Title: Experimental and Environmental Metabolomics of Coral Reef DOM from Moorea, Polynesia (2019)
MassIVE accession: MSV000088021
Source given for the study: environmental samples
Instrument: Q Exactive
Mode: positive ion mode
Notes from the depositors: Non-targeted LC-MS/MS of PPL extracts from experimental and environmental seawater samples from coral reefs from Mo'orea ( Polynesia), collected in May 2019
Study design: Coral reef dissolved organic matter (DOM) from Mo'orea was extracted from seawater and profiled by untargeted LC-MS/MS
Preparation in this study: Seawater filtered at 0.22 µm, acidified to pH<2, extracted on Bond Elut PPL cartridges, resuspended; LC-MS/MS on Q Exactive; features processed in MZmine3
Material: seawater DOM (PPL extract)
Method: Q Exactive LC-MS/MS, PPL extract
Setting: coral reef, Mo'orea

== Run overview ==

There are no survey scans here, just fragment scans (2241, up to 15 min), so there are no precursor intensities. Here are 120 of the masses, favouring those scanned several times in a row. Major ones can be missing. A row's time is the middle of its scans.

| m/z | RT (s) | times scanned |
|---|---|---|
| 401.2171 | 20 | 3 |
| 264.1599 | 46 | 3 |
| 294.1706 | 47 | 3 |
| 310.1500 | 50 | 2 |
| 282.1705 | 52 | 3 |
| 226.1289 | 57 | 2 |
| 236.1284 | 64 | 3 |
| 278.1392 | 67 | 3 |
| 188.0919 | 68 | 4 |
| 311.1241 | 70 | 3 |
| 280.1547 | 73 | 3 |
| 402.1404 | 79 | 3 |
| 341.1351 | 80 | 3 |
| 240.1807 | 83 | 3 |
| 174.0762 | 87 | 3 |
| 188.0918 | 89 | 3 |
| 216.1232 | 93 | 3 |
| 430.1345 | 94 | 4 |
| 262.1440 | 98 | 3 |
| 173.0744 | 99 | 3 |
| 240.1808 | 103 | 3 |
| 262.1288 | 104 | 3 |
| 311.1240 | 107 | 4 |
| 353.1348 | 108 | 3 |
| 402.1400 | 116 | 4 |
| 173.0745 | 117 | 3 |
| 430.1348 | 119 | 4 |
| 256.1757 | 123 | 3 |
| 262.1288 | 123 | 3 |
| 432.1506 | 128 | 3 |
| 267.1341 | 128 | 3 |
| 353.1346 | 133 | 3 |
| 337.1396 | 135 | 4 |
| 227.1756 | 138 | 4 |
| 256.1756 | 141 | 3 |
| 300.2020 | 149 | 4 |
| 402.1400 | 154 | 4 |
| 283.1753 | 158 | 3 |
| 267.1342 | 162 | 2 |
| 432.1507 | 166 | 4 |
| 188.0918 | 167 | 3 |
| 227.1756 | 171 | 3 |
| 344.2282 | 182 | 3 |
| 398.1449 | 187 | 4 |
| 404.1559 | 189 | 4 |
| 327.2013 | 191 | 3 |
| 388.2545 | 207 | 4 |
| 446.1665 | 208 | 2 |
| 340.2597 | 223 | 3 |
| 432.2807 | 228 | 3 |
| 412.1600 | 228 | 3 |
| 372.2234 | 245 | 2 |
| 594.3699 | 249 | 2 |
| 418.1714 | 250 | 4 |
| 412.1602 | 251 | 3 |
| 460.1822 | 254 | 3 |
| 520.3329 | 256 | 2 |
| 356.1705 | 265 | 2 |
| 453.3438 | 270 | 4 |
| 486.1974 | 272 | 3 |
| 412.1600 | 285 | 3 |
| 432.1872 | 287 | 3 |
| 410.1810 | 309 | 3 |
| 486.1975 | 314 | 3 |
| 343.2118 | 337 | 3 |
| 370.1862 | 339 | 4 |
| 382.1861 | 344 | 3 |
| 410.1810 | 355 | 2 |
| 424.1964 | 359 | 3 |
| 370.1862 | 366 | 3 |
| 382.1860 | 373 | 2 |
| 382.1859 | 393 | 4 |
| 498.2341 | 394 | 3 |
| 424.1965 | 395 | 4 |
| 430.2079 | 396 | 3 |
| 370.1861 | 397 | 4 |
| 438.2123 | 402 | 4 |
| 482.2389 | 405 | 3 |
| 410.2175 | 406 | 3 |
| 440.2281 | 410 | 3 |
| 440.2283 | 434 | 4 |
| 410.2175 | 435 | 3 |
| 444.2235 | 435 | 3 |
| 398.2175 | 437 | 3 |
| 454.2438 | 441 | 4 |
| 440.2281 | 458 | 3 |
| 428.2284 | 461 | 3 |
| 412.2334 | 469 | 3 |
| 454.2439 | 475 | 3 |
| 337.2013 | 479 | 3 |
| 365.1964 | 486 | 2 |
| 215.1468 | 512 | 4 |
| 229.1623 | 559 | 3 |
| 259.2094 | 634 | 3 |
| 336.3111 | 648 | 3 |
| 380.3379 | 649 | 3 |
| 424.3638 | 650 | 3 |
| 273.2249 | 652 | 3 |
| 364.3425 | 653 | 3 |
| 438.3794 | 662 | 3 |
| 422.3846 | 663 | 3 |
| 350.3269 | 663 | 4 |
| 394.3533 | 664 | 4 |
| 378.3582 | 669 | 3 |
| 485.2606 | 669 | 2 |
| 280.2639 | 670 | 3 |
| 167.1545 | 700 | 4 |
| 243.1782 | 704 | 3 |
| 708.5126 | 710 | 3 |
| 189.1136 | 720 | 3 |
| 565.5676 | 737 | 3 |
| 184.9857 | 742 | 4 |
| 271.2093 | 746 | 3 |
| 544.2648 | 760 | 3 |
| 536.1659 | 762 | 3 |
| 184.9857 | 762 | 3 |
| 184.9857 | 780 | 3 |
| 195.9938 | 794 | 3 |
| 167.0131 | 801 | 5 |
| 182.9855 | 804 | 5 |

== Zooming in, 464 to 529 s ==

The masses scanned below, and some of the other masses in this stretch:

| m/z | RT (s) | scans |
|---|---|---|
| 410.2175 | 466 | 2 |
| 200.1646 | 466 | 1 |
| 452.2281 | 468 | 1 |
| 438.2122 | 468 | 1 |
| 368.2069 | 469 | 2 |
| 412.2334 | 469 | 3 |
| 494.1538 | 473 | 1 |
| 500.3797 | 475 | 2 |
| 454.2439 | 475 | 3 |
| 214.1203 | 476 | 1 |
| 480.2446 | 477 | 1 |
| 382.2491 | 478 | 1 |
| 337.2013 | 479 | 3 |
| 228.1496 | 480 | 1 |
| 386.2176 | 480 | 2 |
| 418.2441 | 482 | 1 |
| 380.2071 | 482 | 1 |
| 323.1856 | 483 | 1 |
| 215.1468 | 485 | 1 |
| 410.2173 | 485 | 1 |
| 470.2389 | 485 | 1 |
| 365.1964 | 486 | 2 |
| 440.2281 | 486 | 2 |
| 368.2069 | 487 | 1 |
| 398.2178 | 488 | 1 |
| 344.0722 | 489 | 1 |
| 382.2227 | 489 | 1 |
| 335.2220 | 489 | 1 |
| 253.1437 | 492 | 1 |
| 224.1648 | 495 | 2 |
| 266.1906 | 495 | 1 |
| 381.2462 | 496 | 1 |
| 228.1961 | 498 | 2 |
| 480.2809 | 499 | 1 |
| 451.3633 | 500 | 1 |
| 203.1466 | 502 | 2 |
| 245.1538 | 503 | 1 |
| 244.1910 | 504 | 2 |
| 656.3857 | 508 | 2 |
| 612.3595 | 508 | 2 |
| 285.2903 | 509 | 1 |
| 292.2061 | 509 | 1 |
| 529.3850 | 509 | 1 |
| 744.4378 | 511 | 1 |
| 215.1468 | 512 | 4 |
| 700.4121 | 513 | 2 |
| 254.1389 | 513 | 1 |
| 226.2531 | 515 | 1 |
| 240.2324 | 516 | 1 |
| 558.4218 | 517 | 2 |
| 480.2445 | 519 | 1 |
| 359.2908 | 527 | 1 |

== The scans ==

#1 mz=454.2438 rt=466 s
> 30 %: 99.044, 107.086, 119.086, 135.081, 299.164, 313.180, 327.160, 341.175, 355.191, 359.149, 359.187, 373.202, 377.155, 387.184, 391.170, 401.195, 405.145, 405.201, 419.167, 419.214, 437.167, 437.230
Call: Composition C23H36NO8+; not identified further. Estimated probability 1.00.

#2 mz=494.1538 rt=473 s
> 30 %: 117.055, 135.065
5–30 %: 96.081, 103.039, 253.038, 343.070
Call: Ranked ion formulas (unconfirmed): C23H25N3NaO8+, score 0.14. By mass alone: 135.065 C5H11O4+, 117.055 C5H9O3+, 103.039 C4H7O3+, 96.081 C6H10N+.

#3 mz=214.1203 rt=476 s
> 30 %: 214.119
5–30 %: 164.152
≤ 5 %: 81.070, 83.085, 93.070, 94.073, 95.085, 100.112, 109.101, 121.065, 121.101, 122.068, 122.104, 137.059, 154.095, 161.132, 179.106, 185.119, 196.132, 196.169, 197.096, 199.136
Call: Best ion formula, uncertain: C12H17NNaO+. A better scan would help confirm this. Estimated probability 0.79.

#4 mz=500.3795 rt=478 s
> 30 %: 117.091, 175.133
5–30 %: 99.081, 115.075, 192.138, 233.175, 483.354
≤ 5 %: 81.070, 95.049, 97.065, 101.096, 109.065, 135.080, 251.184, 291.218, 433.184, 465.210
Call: Fragment formulas: 233.175 C12H25O4+, 175.133 C9H19O3+, 117.091 C6H13O2+, 115.075 C6H11O2+. [M+NH4]+ of C24H50O9, probably PPG (8), CC(O)COC(C)COC(C)COC(C)COC(C)COC(C)COC(C)COC(C)CO. Estimated probability 0.74. Class: Organooxygen compounds.
Chance of each structure for C24H50O9 [M+NH4]+:
- PPG (8), CC(O)COC(C)COC(C)COC(C)COC(C)COC(C)COC(C)COC(C)CO, p=0.74
- OCCCOCCCOCCCOCCCOCCCOCCCOCCCOCCCO, p=0.05
- CC(O)COC(C)COC(C)COC(C)COCC(C)OCC(C)OCC(C)OCC(C)O, p=0.04
- something else, p=0.17

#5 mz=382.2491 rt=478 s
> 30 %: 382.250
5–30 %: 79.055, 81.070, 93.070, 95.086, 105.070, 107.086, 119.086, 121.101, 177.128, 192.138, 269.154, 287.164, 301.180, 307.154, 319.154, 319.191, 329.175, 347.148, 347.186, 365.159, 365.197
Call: By mass alone: 121.101 C9H13+, 107.086 C8H11+, 95.086 C7H11+, 93.070 C7H9+, 81.070 C6H9+.

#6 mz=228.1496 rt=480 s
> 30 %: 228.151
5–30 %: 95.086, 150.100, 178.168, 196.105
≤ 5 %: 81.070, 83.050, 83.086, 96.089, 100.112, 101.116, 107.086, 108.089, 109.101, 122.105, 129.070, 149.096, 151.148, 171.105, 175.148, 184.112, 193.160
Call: Fragments: 184.112 C13H14N+, 95.086 C7H11+. Best ion formula, uncertain: C14H18N3+.

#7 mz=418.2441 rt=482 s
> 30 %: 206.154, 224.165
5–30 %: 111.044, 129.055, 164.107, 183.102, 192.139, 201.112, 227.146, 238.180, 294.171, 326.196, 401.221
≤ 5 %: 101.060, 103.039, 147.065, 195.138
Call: Assigned ions: 224.165 C13H22NO2+, 206.154 C13H20NO+. Best ion formula, uncertain: C20H36NO8+. Estimated probability 0.74.

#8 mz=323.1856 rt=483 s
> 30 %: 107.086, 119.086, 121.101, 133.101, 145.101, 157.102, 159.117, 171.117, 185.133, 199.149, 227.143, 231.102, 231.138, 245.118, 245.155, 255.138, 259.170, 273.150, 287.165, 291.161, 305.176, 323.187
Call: Peaks explained: 245.155 C16H21O2+, 185.133 C14H17+. C18H27O5+; most likely C18H26O5 as [M+H]+. No structure assigned. Estimated probability 0.86.

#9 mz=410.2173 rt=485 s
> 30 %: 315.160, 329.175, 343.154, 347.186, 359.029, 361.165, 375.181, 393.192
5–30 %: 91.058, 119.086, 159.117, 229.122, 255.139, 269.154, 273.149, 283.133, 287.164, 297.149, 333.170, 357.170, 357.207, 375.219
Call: C21H32NO7+; most likely C21H28O7 as [M+NH4]+. No structure assigned. Estimated probability 0.93.

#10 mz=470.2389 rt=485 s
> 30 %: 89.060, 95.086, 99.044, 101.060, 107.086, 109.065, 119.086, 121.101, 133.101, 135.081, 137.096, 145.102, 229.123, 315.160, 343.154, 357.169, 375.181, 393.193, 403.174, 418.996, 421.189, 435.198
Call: Peaks explained: 375.181 C21H27O6+, 89.060 C4H9O2+. C23H36NO9+; most likely C23H32O9 as [M+NH4]+. No structure assigned. Estimated probability 0.95.

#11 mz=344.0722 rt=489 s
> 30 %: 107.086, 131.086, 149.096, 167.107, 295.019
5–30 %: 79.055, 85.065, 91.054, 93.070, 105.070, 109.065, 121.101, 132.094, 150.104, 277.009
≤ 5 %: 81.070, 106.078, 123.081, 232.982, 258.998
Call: Ranked ion formulas (unconfirmed): C15H19ClNO4S+, score 0.15. By mass alone: 131.086 C10H11+, 121.101 C9H13+, 109.065 C7H9O+, 107.086 C8H11+, 105.070 C8H9+.

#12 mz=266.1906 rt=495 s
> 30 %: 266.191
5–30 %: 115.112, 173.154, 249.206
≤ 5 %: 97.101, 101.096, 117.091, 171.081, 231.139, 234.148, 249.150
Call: By mass alone: 173.154 C10H21O2+, 117.091 C6H13O2+, 115.112 C7H15O+, 101.096 C6H13O+.

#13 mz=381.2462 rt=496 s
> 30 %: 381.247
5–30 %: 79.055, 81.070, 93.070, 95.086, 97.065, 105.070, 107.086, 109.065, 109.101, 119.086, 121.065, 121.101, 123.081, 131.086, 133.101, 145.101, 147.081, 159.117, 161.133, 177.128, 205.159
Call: Ranked ion formulas (unconfirmed): C22H37O3S+, score 0.57. Assuming C22H37O3S+: assigned product ions: 177.128 C12H17O+, 121.101 C9H13+, 105.070 C8H9+, 95.086 C7H11+, 93.070 C7H9+, 81.070 C6H9+.

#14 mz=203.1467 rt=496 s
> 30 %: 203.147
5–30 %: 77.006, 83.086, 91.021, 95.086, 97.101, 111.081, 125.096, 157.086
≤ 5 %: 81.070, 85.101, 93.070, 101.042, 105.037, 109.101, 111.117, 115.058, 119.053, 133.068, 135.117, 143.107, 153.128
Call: C11H23OS+; most likely C11H22OS as [M+H]+. No structure assigned. Estimated probability 0.85.

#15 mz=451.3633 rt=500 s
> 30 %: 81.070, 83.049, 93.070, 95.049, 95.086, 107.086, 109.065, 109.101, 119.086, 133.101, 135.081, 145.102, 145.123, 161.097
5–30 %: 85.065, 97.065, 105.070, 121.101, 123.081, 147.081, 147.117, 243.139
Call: Best ion formula, uncertain: C24H51O7+. A better scan would help confirm this. Estimated probability 0.79.

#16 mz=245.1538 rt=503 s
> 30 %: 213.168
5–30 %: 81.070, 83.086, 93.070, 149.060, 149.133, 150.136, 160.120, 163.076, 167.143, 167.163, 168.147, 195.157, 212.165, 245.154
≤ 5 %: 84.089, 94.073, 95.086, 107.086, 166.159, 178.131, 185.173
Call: Composition C16H21O2+; not identified further. A better scan would help confirm this. Much of the strong signal is not assigned to this ion.

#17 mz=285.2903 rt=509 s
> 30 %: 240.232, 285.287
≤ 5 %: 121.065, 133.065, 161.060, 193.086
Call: C17H37N2O+; most likely C17H36N2O as [M+H]+. No structure assigned. Estimated probability 0.88.
Chance of each structure for C17H36N2O [M+H]+:
- N-[3-(Dimethylamino)propyl]dodecanamide, CCCCCCCCCCCC(=O)NCCCN(C)C, p=0.36
- N-[2-(dimethylamino)ethyl]tridecanamide, CCCCCCCCCCCCC(=O)NCCN(C)C, p=0.10
- something else, p=0.54

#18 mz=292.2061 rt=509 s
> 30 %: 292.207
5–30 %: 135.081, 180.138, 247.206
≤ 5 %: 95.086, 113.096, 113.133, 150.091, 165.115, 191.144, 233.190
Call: By mass alone: 113.133 C8H17+, 113.096 C7H13O+.

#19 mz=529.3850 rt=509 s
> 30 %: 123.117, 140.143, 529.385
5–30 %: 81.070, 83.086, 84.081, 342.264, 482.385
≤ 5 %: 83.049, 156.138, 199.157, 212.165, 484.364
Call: Best ion formula, uncertain: C28H53N2O7+. Estimated probability 0.58.

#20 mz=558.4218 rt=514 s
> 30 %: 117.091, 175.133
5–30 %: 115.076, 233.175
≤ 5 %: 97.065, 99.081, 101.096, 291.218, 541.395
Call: Tentatively PPG (9), CC(O)COC(C)COC(C)COC(C)COC(C)COC(C)COC(C)COC(C)COC(C)CO (C27H56O10, [M+NH4]+). Estimated probability 0.67.
Chance of each structure for C27H56O10 [M+NH4]+:
- PPG (9), CC(O)COC(C)COC(C)COC(C)COC(C)COC(C)COC(C)COC(C)COC(C)CO, p=0.67
- something else, p=0.33

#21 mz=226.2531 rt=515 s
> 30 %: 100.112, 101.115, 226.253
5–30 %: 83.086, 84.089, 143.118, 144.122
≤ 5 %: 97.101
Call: Peaks explained: 100.112 C6H14N+, 97.101 C7H13+, 83.086 C6H11+. C15H32N+; most likely C15H31N as [M+H]+. No structure assigned.

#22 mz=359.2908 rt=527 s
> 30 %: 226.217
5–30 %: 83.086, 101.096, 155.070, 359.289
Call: C19H39N2O4+; most likely C19H38N2O4 as [M+H]+. No structure assigned. Estimated probability 0.71.
Chance of each structure for C19H38N2O4 [M+H]+:
- CCCCCCCCCCCC(=O)NCCN(CCO)CCC(=O)O, p=0.07
- CCCCCCCCCCCC(=O)NCCN(CCO)C(C)C(=O)O, p=0.05
- something else, p=0.88

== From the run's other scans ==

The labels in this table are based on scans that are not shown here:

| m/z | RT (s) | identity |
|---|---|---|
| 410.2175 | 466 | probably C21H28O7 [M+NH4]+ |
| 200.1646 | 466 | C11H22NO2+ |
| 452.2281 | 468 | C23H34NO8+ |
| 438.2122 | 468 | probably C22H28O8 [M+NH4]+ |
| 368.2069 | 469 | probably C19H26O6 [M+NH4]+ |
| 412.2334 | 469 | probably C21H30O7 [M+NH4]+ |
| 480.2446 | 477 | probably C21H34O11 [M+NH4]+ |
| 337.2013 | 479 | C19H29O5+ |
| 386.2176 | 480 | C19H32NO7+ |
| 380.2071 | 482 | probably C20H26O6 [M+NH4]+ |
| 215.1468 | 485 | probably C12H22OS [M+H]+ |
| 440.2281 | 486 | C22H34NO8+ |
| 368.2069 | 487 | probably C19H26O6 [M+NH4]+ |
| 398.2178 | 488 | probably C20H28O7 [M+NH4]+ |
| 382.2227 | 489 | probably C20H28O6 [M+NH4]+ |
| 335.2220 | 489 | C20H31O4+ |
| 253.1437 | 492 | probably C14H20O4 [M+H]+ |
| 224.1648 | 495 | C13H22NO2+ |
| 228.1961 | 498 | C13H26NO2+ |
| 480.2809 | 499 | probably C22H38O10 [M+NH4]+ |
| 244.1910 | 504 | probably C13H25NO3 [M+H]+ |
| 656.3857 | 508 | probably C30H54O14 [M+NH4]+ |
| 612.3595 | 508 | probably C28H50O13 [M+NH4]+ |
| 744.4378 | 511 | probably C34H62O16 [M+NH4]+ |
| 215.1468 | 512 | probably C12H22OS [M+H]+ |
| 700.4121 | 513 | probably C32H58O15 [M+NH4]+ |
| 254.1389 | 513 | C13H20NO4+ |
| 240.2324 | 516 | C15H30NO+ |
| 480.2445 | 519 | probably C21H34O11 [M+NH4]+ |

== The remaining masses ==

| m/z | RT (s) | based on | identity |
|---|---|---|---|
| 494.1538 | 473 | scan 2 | unknown |
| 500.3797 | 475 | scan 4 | likely PPG (8), C24H50O9 [M+NH4]+, usually a lab contaminant |
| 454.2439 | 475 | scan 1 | C23H36NO8+ |
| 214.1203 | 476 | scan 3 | tentatively C12H17NNaO+ |
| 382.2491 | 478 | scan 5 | unknown |
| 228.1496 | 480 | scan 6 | tentatively C14H18N3+ |
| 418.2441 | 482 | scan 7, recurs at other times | tentatively C20H36NO8+ (perhaps background, or a peak's tail) |
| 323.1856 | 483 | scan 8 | probably C18H26O5 [M+H]+ |
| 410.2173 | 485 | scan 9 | probably C21H28O7 [M+NH4]+ |
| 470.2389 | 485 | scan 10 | probably C23H32O9 [M+NH4]+ |
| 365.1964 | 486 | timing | probably [M+H]+ of the molecule that gives 382.2227 (C20H28O6) |
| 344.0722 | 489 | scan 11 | unknown |
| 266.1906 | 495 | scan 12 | unknown |
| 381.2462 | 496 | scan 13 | unknown |
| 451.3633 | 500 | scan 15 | tentatively C24H51O7+ |
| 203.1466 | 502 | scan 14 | probably C11H22OS [M+H]+ |
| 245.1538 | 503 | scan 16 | probably C16H21O2+ (the spectrum may be mixed) |
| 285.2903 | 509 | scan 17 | probably C17H36N2O [M+H]+ |
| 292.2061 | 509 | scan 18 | unknown |
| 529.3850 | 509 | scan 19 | tentatively C28H53N2O7+ |
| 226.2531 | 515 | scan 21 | probably C15H31N [M+H]+ |
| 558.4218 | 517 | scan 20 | tentatively PPG (9), C27H56O10 [M+NH4]+, usually a lab contaminant |
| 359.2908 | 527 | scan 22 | probably C19H38N2O4 [M+H]+ |

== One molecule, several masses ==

- At 489 s, 2 masses probably come from one molecule, C20H28O6: 382.2227 [M+NH4]+ and 365.1964 [M+H]+.